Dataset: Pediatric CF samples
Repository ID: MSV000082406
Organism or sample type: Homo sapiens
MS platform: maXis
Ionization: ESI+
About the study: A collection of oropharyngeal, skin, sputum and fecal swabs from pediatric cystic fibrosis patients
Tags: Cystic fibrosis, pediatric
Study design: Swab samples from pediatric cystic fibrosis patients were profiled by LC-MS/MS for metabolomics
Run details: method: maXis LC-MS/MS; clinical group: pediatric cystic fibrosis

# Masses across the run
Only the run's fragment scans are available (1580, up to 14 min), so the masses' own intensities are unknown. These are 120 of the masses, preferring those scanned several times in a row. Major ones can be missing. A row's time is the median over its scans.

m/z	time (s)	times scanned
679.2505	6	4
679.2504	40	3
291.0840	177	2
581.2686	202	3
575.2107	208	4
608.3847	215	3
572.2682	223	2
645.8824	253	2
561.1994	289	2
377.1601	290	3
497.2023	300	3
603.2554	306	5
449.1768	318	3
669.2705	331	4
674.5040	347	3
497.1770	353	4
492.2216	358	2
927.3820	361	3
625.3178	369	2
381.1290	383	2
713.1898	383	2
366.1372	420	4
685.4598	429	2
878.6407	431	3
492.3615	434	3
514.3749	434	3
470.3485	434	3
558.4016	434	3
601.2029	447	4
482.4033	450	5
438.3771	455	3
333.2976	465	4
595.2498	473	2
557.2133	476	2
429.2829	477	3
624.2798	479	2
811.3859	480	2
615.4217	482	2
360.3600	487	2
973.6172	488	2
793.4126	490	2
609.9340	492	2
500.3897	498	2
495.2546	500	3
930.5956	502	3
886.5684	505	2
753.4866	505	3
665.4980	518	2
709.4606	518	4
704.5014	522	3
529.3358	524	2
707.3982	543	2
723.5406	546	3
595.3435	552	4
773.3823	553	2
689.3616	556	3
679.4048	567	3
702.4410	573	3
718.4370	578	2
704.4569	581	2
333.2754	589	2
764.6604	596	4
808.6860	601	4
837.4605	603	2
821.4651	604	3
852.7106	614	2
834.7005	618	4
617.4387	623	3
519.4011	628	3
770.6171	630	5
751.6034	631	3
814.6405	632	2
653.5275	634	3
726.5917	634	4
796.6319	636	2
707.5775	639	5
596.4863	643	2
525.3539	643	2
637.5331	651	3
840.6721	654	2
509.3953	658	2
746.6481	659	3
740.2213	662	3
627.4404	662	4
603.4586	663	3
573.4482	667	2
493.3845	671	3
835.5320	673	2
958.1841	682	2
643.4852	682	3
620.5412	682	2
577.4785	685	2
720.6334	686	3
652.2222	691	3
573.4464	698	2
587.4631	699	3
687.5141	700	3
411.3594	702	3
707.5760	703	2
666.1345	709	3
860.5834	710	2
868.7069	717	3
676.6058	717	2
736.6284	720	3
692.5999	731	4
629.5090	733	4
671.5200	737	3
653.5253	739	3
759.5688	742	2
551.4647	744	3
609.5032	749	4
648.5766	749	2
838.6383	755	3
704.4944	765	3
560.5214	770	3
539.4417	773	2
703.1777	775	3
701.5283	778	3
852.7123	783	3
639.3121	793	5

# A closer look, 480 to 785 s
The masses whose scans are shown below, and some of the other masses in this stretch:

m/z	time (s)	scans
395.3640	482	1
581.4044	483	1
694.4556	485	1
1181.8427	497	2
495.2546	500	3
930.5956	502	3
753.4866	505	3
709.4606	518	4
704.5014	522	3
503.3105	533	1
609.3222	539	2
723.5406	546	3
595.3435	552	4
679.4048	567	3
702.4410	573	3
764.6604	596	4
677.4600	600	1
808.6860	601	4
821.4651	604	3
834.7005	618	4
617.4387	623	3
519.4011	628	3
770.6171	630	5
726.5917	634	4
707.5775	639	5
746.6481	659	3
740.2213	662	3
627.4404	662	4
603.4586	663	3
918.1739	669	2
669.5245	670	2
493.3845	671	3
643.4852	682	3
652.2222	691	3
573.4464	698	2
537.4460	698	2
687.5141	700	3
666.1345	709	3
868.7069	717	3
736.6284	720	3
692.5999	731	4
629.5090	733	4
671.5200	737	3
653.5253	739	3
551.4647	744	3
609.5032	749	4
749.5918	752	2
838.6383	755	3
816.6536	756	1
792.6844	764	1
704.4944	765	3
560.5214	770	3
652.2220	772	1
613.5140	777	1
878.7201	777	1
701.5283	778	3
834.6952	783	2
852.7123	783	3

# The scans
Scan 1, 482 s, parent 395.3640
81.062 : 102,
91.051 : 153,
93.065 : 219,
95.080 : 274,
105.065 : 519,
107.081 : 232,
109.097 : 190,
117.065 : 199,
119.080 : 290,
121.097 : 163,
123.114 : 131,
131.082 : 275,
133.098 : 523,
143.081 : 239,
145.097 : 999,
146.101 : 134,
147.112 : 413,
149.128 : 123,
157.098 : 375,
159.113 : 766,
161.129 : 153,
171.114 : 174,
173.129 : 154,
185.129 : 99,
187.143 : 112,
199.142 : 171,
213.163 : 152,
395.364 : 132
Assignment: Best ion formula, uncertain: C29H47+. A better scan would help confirm this. Much of the strong signal is not assigned to this ion.

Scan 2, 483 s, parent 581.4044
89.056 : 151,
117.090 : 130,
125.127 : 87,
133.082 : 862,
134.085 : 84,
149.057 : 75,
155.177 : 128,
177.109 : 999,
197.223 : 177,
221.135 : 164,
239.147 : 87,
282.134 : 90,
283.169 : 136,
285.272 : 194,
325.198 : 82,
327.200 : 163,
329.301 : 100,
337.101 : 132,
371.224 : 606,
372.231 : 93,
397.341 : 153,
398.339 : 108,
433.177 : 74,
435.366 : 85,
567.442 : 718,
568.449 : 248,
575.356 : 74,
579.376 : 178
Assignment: Best ion formula, uncertain: C33H57O8+. A better scan would help confirm this. Much of the strong signal is not assigned to this ion.

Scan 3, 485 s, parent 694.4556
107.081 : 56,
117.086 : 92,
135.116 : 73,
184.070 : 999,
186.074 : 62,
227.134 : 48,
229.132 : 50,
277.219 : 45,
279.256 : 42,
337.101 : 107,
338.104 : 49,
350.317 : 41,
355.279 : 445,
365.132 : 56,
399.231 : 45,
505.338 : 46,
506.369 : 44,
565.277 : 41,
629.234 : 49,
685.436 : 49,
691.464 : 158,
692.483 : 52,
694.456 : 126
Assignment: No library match. No confident formula. Small ions: 135.116 C10H15+, 107.081 C3H11N2O2+.

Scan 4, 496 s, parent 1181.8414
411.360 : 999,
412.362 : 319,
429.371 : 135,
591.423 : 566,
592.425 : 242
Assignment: The ion is C70H117O14+. (p = 0.92). Likely class: Steroids and steroid derivatives.
Fragment ions: 411.360 C29H47O+; 429.371 C29H49O2+

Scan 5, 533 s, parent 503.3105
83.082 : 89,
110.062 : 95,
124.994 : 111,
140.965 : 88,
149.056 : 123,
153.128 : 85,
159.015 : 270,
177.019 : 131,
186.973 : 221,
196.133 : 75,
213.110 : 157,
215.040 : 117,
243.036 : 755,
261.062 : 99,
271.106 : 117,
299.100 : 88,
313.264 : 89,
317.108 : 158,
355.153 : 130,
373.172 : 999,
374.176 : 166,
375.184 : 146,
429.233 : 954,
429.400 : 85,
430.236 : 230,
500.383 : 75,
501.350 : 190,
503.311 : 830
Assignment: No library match. No confident formula. Small ions: 153.128 C10H17O+.

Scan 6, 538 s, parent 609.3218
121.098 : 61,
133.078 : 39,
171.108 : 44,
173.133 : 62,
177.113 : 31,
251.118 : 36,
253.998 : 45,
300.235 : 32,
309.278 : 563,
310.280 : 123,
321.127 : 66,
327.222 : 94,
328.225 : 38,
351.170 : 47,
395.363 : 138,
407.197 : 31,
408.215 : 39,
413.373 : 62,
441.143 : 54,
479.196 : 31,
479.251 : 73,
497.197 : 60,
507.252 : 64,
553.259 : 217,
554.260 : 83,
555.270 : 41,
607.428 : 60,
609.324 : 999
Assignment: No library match. No confident formula. Precursor loses C4H8 to 553.259.

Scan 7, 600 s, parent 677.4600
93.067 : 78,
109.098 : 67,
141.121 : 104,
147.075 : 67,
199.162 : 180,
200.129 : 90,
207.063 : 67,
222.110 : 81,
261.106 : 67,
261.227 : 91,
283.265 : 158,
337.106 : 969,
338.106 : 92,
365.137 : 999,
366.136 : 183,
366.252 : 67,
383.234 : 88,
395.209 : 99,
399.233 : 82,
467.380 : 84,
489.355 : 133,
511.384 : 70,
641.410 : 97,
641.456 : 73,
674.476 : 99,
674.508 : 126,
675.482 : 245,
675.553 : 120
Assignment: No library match. No confident formula. Small ions: 147.075 C5H11N2O3+.

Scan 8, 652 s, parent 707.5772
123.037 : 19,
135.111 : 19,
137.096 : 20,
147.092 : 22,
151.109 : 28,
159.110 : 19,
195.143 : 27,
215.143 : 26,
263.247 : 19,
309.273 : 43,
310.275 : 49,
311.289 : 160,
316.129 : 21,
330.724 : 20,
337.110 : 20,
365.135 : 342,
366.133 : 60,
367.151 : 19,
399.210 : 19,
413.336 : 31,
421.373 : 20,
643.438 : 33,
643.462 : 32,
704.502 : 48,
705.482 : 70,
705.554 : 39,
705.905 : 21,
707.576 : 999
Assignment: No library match. No confident formula. Small ions: 147.092 C9H11N2+, 137.096 C9H13O+.

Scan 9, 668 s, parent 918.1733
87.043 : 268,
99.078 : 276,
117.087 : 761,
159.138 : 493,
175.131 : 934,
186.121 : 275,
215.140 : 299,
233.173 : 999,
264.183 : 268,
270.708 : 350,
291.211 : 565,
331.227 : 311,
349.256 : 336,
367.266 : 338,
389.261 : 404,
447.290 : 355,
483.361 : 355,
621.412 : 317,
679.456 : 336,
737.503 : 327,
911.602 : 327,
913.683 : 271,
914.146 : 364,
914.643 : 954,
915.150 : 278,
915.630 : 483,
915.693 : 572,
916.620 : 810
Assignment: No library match. No confident formula.

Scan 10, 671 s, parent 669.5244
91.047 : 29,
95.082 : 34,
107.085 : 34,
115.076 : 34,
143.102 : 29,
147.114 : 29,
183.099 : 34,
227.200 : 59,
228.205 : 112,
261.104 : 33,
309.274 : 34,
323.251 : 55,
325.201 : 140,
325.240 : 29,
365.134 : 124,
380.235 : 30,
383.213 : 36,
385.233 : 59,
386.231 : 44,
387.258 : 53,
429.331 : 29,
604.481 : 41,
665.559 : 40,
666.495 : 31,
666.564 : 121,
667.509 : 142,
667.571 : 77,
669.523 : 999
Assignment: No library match. No confident formula. Small ions: 107.085 C8H11+.

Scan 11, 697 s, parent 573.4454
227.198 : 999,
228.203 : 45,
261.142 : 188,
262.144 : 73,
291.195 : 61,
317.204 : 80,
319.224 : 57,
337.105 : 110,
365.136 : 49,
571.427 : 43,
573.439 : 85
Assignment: Best ion formula, uncertain: C31H61N2O7+. This ion alone may not settle the call. Much of the strong signal is not assigned to this ion.

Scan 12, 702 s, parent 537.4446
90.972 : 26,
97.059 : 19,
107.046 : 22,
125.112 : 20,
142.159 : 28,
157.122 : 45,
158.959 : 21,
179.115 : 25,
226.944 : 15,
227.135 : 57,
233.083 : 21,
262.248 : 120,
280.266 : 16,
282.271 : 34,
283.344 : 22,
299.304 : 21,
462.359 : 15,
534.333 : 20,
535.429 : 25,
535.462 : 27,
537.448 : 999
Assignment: Best ion formula, uncertain: C31H62NaO5+. This ion alone may not settle the call.

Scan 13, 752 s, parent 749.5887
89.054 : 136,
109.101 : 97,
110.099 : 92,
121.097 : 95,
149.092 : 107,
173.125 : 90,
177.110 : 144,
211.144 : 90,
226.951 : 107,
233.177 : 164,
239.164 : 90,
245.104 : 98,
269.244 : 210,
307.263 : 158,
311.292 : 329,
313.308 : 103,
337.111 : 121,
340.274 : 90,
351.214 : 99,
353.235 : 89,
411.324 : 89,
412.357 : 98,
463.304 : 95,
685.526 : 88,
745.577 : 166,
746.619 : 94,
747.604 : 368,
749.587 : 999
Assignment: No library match. No confident formula. Small ions: 109.101 C8H13+.

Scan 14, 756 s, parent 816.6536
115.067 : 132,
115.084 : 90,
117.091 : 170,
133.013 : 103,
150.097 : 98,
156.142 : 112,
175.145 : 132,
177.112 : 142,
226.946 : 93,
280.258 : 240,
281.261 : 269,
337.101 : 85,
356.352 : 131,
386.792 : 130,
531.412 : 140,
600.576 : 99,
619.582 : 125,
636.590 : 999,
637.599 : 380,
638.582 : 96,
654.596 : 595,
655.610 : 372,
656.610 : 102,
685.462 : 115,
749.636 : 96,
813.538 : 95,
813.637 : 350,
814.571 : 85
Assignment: C46H90NO10+; most likely C46H89NO10 as [M+H]+. No structure assigned. (p = 0.93).
Fragment ions: 117.091 C6H13O2+; 133.013 C4H5O5+; 356.352 C22H46NO2+; 619.582 C44H75O+; 636.590 C40H78NO4+; 654.596 C44H78O3+•; 656.610 C44H80O3+•

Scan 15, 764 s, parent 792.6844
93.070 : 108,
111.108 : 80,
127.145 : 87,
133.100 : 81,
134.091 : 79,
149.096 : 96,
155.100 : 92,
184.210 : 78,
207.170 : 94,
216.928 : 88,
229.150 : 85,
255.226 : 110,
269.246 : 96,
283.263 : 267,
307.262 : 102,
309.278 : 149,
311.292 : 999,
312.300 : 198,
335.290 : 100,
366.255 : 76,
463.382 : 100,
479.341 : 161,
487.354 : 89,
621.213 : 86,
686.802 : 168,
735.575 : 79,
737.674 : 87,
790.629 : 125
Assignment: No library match. No confident formula. Small ions: 149.096 C10H13O+, 133.100 C10H13+, 93.070 C7H9+.

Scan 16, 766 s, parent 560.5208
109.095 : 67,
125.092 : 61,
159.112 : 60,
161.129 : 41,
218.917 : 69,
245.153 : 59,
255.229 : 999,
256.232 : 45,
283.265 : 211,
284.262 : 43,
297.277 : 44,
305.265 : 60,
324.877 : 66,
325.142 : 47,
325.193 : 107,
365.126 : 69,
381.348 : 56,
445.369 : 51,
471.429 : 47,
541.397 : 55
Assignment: Best ion formula, uncertain: C33H70NO5+. A better scan would help confirm this. Much of the strong signal is not assigned to this ion.

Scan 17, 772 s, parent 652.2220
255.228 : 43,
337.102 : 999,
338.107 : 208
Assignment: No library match. Ranked ion formulas (unconfirmed): C30H38NO15+ 0.56.

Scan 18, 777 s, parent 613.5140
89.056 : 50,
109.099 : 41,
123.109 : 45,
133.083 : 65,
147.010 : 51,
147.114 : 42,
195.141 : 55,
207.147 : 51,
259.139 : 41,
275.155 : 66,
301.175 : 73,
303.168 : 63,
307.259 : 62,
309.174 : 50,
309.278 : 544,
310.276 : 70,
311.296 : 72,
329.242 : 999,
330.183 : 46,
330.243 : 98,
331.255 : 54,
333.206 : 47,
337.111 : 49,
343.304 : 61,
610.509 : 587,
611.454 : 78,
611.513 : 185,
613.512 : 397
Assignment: Best ion formula, uncertain: C38H70NaO4+. A better scan would help confirm this. Much of the strong signal is not assigned to this ion.

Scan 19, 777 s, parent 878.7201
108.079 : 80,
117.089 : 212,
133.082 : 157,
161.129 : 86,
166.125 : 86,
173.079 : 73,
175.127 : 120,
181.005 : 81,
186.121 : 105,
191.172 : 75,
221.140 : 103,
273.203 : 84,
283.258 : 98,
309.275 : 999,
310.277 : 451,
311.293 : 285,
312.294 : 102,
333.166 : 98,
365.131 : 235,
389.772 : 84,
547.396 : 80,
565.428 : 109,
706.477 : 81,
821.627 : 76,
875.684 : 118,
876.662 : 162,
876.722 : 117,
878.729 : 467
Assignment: Best ion formula, uncertain: C56H96NO6+.

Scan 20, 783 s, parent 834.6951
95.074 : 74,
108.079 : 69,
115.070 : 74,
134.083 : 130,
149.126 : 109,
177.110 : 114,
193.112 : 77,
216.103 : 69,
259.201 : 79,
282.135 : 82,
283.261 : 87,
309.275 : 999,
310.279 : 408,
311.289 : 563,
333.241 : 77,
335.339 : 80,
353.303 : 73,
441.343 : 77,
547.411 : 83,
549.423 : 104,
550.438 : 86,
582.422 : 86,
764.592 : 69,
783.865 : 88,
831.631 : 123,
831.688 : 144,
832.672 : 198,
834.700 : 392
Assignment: Best ion formula, uncertain: C54H92NO5+. This ion alone may not settle the call. Much of the strong signal is not assigned to this ion.

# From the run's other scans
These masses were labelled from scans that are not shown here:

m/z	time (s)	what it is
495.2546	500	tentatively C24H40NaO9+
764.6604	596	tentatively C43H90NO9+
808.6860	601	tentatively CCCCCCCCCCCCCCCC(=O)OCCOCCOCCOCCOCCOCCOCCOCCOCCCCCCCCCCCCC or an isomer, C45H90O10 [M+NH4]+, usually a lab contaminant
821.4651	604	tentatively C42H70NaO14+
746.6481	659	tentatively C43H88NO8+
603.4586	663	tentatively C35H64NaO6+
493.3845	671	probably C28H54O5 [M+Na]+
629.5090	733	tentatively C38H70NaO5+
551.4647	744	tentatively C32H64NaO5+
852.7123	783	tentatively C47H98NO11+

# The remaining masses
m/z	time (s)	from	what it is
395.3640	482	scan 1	tentatively C29H47+ (the spectrum may be mixed)
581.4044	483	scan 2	tentatively C33H57O8+ (the spectrum may be mixed)
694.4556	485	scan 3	unknown
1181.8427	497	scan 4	C70H117O14+
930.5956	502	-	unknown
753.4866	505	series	likely a PEG-type polymer or detergent, one of a series 44.026 Da apart in neutral mass
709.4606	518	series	likely a PEG-type polymer or detergent, one of a series 44.026 Da apart in neutral mass
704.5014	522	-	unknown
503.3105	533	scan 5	unknown
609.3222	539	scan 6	unknown
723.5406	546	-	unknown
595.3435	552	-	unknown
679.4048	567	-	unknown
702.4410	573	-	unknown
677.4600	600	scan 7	unknown
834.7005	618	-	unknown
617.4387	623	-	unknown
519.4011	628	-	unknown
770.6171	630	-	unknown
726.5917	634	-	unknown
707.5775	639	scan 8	unknown
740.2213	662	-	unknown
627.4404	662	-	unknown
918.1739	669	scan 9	unknown
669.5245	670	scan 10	unknown
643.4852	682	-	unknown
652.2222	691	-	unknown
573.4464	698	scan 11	tentatively C31H61N2O7+ (the spectrum may be mixed)
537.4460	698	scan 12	tentatively C31H62NaO5+
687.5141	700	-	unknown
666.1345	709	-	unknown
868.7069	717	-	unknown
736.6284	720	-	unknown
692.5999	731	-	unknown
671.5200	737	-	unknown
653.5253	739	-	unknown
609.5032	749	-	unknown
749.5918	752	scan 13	unknown
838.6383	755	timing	probably [M+Na]+ of the molecule that gives 816.6536 (C46H89NO10)
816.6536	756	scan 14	probably C46H89NO10 [M+H]+
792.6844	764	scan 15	unknown
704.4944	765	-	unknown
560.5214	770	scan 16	tentatively C33H70NO5+ (the spectrum may be mixed)
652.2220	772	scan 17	unknown
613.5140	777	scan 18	tentatively C38H70NaO4+ (the spectrum may be mixed)
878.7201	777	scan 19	tentatively C56H96NO6+
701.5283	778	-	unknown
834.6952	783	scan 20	tentatively C54H92NO5+ (the spectrum may be mixed)

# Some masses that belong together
- At 756 s, 2 masses probably come from one molecule, C46H89NO10: 816.6536 [M+H]+ and 838.6383 [M+Na]+.